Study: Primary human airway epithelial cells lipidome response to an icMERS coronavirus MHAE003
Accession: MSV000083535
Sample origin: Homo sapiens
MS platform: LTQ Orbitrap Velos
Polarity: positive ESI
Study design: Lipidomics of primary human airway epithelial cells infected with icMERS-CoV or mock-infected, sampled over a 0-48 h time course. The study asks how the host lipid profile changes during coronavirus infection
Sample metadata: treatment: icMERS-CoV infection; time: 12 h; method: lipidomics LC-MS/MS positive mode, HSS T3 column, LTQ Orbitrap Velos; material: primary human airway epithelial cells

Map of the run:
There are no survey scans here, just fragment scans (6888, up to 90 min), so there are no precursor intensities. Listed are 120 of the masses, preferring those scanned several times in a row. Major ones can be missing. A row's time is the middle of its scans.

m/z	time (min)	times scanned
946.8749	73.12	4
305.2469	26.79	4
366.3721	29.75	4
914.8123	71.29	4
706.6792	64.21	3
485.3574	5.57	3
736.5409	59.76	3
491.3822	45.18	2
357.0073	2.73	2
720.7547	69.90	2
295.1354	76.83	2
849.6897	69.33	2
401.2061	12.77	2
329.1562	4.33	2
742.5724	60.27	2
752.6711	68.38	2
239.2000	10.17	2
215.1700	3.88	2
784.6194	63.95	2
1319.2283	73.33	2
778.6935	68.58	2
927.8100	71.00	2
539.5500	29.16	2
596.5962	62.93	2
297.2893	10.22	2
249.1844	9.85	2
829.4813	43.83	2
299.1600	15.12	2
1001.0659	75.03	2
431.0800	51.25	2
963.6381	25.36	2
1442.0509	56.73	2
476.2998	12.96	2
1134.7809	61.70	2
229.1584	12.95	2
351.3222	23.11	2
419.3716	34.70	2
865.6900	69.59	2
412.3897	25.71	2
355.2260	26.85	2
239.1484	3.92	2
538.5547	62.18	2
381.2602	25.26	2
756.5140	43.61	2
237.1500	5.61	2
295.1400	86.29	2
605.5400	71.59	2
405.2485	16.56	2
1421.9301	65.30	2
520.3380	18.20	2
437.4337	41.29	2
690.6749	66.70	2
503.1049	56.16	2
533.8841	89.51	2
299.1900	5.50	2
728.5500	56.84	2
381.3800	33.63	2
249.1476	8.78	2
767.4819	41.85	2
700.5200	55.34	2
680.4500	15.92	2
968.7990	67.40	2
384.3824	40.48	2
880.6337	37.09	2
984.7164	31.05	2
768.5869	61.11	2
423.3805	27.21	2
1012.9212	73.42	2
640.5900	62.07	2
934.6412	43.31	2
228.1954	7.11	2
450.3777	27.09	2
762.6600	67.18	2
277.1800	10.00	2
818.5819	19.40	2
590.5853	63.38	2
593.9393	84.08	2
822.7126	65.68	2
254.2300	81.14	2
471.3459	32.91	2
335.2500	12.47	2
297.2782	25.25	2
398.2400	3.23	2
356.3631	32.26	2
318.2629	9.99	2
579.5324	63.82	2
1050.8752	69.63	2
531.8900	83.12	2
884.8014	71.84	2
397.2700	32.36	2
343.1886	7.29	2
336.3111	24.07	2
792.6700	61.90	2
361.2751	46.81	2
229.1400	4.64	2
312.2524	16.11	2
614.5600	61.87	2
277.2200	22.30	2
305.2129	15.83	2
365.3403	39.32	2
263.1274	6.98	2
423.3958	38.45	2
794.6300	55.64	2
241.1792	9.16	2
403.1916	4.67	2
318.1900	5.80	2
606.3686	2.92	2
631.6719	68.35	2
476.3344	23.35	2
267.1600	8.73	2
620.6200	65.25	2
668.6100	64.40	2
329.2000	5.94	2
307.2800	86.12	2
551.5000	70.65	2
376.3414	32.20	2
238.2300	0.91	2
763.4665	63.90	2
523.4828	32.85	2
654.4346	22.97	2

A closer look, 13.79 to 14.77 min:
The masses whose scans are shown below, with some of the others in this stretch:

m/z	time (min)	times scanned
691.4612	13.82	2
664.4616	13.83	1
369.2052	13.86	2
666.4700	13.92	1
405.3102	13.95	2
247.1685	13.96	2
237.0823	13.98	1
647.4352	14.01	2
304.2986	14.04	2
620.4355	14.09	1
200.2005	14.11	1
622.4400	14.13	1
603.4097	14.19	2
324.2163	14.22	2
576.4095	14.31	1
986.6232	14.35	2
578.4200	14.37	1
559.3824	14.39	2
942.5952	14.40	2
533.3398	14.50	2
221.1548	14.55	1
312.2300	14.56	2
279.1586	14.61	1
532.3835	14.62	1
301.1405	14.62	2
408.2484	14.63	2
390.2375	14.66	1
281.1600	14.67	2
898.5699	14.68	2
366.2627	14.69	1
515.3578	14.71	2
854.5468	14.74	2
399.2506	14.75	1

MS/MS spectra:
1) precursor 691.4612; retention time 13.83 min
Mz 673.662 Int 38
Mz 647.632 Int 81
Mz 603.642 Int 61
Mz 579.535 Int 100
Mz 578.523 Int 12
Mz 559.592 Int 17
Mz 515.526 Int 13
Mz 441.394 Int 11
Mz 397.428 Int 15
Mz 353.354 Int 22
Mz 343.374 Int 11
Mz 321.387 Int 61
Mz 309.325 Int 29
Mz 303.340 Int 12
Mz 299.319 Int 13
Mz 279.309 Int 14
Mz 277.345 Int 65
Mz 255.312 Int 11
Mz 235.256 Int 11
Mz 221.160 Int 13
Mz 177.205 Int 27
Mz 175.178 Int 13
Ion formula C36H67O12+; adduct and structure open. This scan alone may not settle the call. Much of the strong signal is not assigned to this ion.

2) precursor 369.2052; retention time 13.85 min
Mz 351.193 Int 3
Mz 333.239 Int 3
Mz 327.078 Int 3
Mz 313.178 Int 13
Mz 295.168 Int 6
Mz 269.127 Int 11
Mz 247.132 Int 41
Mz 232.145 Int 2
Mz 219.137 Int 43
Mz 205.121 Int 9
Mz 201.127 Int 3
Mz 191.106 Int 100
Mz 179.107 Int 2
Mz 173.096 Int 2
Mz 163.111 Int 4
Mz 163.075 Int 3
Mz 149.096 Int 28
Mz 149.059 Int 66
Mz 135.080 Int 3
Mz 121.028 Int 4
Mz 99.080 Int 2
Ion formula C23H29O4+; adduct and structure open. Estimated probability 0.97. Likely class: Organooxygen compounds.
Assigned peaks:
- 149.059 C9H9O2+
- 149.096 C10H13O+
- 163.111 C11H15O+
- 191.106 C12H15O2+
- 205.121 C13H17O2+
- 219.137 C14H19O2+
- 247.132 C15H19O3+
- 295.168 C20H23O2+ (loss of C3H6O2)
- 313.178 C20H25O3+ (loss of C3H4O)

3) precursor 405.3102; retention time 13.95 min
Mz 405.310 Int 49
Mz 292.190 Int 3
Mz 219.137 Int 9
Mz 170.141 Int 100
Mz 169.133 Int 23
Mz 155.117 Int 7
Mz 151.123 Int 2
C24H41N2O3+ fits the precursor's mass; [M+H]+ of C24H40N2O3. Structure not assigned.
Assigned peaks:
- 155.117 C8H15N2O+
- 169.133 C9H17N2O+
- 219.137 C14H19O2+
- 405.310 C24H41N2O3+ precursor

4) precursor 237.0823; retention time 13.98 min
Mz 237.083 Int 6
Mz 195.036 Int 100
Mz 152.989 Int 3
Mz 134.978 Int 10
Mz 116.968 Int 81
Likely inorganic or metal-containing ion. Estimated probability 0.93.

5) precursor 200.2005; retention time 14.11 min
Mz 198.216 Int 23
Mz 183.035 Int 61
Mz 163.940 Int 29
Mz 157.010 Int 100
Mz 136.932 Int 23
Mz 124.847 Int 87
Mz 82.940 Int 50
Best ion formula, uncertain: C12H26NO+. Much of the strong signal is not assigned to this ion.

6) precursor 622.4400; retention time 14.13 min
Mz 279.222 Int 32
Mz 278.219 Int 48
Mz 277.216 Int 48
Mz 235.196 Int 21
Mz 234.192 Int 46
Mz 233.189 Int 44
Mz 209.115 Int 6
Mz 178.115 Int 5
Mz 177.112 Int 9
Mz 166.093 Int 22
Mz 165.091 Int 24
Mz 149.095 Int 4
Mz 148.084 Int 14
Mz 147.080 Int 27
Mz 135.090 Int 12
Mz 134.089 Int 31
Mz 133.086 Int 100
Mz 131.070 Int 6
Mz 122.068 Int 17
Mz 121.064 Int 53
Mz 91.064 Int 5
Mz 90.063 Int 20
Best ion formula, uncertain: C32H62NO10+. What was isolated is the M+2 isotope of that ion. Estimated probability 0.72.

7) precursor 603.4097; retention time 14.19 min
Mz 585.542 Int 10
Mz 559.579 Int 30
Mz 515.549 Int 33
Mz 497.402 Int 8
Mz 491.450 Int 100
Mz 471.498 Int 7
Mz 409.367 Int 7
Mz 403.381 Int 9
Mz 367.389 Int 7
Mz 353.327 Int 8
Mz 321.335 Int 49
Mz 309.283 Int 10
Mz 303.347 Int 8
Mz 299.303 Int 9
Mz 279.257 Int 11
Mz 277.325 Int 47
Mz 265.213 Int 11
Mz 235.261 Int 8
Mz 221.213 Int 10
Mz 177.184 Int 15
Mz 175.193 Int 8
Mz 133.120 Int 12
Best ion formula, uncertain: C32H59O10+. This scan alone may not settle the call. Much of the strong signal is not assigned to this ion.

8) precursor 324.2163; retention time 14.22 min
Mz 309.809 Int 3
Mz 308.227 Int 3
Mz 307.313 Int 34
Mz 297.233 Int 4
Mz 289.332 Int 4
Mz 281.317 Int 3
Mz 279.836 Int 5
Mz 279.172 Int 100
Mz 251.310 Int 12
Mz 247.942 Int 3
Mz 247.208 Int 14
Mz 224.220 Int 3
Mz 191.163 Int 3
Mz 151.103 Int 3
Best ion formula, uncertain: C18H30NO4+. This scan alone may not settle the call. Much of the strong signal is not assigned to this ion.

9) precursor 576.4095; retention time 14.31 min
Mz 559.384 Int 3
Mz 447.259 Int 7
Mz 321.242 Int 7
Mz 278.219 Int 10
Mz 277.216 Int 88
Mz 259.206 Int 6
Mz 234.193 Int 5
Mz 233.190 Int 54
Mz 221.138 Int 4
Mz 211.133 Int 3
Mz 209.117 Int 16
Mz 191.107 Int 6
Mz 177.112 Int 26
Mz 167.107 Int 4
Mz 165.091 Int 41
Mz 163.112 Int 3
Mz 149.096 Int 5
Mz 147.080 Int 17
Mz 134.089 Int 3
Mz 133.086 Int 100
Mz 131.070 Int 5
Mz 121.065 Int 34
Tentatively Anapoe-X-114, CC(C)(C)CC(C)(C)c1ccc(OCCOCCOCCOCCOCCOCCOCCOCCO)cc1 (C30H54O9, [M+NH4]+). Estimated probability 0.61. Likely class: Benzene and substituted derivatives.
Ranked candidates for C30H54O9 [M+NH4]+:
- Anapoe-X-114, CC(C)(C)CC(C)(C)c1ccc(OCCOCCOCCOCCOCCOCCOCCOCCO)cc1 (0.61)
- other (0.39)
Assigned peaks:
- 121.065 C8H9O+
- 131.070 C6H11O3+
- 133.086 C6H13O3+
- 147.080 C10H11O+
- 149.096 C10H13O+
- 165.091 C10H13O2+
- 177.112 C8H17O4+
- 191.107 C12H15O2+
- 209.117 C12H17O3+
- 233.190 C16H25O+
- 259.206 C18H27O+
- 277.216 C18H29O2+
- 447.259 C22H39O9+

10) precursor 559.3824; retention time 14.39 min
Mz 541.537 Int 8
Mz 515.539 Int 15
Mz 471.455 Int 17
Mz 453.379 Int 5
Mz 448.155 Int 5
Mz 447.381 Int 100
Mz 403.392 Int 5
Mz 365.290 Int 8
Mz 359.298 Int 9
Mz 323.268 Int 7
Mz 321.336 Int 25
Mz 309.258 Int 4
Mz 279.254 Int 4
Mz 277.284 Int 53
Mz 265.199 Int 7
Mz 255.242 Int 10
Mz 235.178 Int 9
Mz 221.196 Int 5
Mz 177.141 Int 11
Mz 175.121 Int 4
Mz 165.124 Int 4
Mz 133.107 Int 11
Comes out with scan 9, and together they fit one molecule, C30H54O9, as [M+NH4]+ there and [M+H]+ here. The ion is then C30H55O9+.

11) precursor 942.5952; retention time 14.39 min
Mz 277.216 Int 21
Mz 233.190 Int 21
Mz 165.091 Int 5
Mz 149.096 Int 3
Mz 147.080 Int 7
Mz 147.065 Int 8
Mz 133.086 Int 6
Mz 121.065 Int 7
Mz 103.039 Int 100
Ion C46H88NO18+, likely [M+NH4]+ of C46H84O18; structure open. Estimated probability 0.93.
Ranked candidates for C46H84O18 [M+NH4]+:
- CCCCCCCCc1ccc(OCCOCCOCCOCCOCCOCCOCCOCCOCCOCCOCCOCCOCCOCCOCCOCC(=O)O)cc1 (0.31)
- CC(C)(C)CC(C)(C)c1ccc(OCCOCCOCCOCCOCCOCCOCCOCCOCCOCCOCCOCCOCCOCCOCCOCC(=O)O)cc1 (in silico) (0.12)
- other (0.57)
Assigned peaks:
- 103.039 C4H7O3+
- 121.065 C8H9O+
- 133.086 C6H13O3+
- 147.065 C6H11O4+
- 147.080 C10H11O+
- 165.091 C10H13O2+
- 233.190 C16H25O+
- 277.216 C18H29O2+

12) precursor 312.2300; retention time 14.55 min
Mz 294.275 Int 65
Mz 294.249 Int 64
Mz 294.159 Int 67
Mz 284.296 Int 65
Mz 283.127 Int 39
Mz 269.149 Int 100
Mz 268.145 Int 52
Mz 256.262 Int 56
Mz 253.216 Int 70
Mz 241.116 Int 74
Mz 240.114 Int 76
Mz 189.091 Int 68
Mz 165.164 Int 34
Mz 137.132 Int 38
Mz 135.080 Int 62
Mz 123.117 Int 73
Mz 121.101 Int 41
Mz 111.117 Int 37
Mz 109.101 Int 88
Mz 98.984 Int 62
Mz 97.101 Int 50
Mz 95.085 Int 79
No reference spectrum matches. No formula scored well. By mass alone: 165.164 C12H21+, 137.132 C10H17+, 123.117 C9H15+, 121.101 C9H13+, 111.117 C8H15+, 109.101 C8H13+, 97.101 C7H13+, 95.085 C7H11+.

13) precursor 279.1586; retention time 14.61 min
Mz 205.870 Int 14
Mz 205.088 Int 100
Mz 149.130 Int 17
Best ion formula, uncertain: C16H23O4+. This ion alone may not settle the call. Much of the strong signal is not assigned to this ion.

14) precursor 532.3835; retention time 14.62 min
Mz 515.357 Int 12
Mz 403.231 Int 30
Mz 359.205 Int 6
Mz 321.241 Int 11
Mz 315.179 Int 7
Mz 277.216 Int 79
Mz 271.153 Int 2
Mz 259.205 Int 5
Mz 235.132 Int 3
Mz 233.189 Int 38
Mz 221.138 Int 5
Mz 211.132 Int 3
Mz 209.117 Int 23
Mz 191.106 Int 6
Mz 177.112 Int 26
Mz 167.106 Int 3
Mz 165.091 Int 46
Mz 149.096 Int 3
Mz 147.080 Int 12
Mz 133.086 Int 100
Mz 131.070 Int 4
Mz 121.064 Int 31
Likely CC(C)(C)CC(C)(C)c1ccc(OCCOCCOCCOCCOCCOCCOCCO)cc1 (C28H50O8, [M+NH4]+). Estimated probability 0.74.
Ranked candidates for C28H50O8 [M+NH4]+:
- CC(C)(C)CC(C)(C)c1ccc(OCCOCCOCCOCCOCCOCCOCCO)cc1 (0.74)
- other (0.26)
Assigned peaks:
- 121.064 C8H9O+
- 147.080 C10H11O+
- 165.091 C10H13O2+
- 191.106 C12H15O2+
- 209.117 C12H17O3+
- 233.189 C16H25O+ from *CCOc1ccc(C(C)(C)CC(C)(C)C)cc1
- 259.205 C18H27O+
- 277.216 C18H29O2+ from *CCOCCOc1ccc(C(C)(C)CC(C)(C)C)cc1
- 315.179 C16H27O6+
- 359.205 C18H31O7+
- 403.231 C20H35O8+ from *c1ccc(OCCOCCOCCOCCOCCOCCOCCO)cc1
- 515.357 C28H51O8+ (loss of NH3)

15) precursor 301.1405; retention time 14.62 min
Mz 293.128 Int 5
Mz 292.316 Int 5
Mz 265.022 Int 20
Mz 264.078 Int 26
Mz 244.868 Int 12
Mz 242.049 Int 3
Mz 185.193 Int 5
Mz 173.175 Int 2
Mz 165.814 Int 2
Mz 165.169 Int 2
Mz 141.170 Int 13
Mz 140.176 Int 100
Best ion formula, uncertain: C16H22NaO4+. This scan alone may not settle the call.

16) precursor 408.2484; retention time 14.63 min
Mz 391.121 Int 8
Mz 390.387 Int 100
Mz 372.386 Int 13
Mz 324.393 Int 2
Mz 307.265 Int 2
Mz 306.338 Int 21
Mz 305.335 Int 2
Best ion formula, uncertain: C21H34N3O5+. This scan alone may not settle the call. Much of the strong signal is not assigned to this ion.

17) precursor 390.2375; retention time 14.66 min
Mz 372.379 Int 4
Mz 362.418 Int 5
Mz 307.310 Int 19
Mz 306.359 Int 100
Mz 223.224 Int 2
Best ion formula, uncertain: C21H32N3O4+. This ion alone may not settle the call. Much of the strong signal is not assigned to this ion.

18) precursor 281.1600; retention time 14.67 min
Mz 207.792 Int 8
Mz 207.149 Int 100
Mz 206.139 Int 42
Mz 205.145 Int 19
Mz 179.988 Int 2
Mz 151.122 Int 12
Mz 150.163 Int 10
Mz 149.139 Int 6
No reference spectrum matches. No formula scored well. By mass alone: 151.122 C9H15N2+, 149.139 C5H17N4O+.

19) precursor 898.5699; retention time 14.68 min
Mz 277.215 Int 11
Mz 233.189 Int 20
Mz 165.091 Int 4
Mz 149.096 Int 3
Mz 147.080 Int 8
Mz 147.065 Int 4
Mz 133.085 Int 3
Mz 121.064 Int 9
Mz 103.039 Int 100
Ion C44H84NO17+, likely [M+NH4]+ of C44H80O17; structure open. Estimated probability 0.97.
Ranked candidates for C44H80O17 [M+NH4]+:
- CCCCCCCCc1ccc(OCCOCCOCCOCCOCCOCCOCCOCCOCCOCCOCCOCCOCCOCCOCC(=O)O)cc1 (0.26)
- CC(C)(C)CC(C)(C)c1ccc(OCCOCCOCCOCCOCCOCCOCCOCCOCCOCCOCCOCCOCCOCCOCC(=O)O)cc1 (in silico) (0.09)
- other (0.65)
Assigned peaks:
- 103.039 C4H7O3+
- 121.064 C8H9O+
- 147.080 C10H11O+
- 233.189 C16H25O+
- 277.215 C18H29O2+

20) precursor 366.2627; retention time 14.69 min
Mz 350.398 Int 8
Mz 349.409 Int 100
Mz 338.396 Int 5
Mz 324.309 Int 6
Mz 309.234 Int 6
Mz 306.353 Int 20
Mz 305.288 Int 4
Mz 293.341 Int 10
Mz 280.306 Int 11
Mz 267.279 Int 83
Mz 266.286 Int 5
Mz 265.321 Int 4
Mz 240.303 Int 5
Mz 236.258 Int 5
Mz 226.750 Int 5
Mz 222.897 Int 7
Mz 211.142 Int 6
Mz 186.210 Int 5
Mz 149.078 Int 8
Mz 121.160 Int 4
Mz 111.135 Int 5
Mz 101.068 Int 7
Best ion formula, uncertain: C21H36NO4+. This scan alone may not settle the call. Much of the strong signal is not assigned to this ion.

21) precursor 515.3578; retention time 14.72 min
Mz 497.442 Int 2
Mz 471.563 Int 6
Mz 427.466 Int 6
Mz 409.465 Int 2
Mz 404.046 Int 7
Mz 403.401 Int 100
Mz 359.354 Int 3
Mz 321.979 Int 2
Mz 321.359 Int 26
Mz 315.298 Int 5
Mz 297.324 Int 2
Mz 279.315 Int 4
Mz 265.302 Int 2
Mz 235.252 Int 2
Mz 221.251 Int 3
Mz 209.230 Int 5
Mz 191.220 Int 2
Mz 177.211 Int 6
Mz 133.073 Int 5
Ion formula C28H51O8+; adduct and structure open. This scan alone may not settle the call. Much of the strong signal is not assigned to this ion.

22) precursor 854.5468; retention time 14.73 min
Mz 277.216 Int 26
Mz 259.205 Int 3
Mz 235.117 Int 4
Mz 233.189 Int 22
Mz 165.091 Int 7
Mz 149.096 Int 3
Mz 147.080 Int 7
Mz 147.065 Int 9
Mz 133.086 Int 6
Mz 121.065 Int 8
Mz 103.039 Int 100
[M+NH4]+ of C42H76O16; a weak lead is CCCCCCCCc1ccc(OCCOCCOCCOCCOCCOCCOCCOCCOCCOCCOCCOCCOCCOCC(=O)O)cc1 or something close to it. Estimated probability 0.51.
Assigned peaks:
- 103.039 C4H7O3+
- 121.065 C8H9O+
- 133.086 C6H13O3+
- 147.065 C6H11O4+
- 147.080 C10H11O+
- 165.091 C10H13O2+
- 233.189 C16H25O+
- 277.216 C18H29O2+

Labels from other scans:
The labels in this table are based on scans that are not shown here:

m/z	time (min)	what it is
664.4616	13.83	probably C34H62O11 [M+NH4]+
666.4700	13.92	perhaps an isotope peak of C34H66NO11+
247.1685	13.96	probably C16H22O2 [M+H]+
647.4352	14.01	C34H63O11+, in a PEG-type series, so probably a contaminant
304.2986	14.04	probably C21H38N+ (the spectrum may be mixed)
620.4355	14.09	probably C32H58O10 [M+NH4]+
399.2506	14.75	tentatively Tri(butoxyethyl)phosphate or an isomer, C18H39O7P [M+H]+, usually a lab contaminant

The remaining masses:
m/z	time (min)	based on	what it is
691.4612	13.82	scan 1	probably C36H67O12+ (the spectrum may be mixed), in a PEG-type series, so probably a contaminant
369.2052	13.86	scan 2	C23H29O4+
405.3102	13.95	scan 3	probably C24H40N2O3 [M+H]+
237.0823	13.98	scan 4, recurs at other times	probably an inorganic or metal-containing ion (perhaps background, or a peak's tail)
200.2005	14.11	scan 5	tentatively C12H26NO+ (the spectrum may be mixed)
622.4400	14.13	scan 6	perhaps an isotope peak of C32H62NO10+
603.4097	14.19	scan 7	tentatively C32H59O10+ (the spectrum may be mixed), in a PEG-type series, so probably a contaminant
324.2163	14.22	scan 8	tentatively C18H30NO4+ (the spectrum may be mixed)
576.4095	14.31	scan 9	tentatively Anapoe-X-114, C30H54O9 [M+NH4]+, usually a lab contaminant
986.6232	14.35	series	likely an ethoxylated polymer, in a series 44.026 Da apart in neutral mass
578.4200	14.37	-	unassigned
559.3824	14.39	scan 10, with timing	probably [M+H]+ of the molecule that gives 576.4095 (tentatively Anapoe-X-114), usually a lab contaminant
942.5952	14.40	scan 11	probably C46H84O18 [M+NH4]+, in a PEG-type series, so probably a contaminant
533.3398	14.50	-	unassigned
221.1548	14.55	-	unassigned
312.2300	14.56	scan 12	unassigned
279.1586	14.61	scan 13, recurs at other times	tentatively C16H23O4+ (the spectrum may be mixed) (perhaps background, or a peak's tail)
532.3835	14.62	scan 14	likely CC(C)(C)CC(C)(C)c1ccc(OCCOCCOCCOCCOCCOCCOCCO)cc1, C28H50O8 [M+NH4]+, usually a lab contaminant
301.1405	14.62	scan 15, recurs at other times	tentatively C16H22NaO4+ (perhaps background, or a peak's tail)
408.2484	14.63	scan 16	tentatively C21H34N3O5+ (the spectrum may be mixed)
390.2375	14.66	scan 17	tentatively C21H32N3O4+ (the spectrum may be mixed)
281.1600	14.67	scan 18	unassigned
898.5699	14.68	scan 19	probably C44H80O17 [M+NH4]+, in a PEG-type series, so probably a contaminant
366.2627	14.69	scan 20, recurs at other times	tentatively C21H36NO4+ (the spectrum may be mixed) (perhaps background, or a peak's tail)
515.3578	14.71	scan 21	probably C28H51O8+ (the spectrum may be mixed), in a PEG-type series, so probably a contaminant
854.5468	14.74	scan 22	tentatively CCCCCCCCc1ccc(OCCOCCOCCOCCOCCOCCOCCOCCOCCOCCOCCOCCOCCOCC(=O)O)cc1 or an isomer, C42H76O16 [M+NH4]+, usually a lab contaminant

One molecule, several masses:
- At 14.31 min, 2 masses probably come from one molecule, tentatively Anapoe-X-114 (C30H54O9), usually a lab contaminant: 576.4095 [M+NH4]+ and 559.3824 [M+H]+.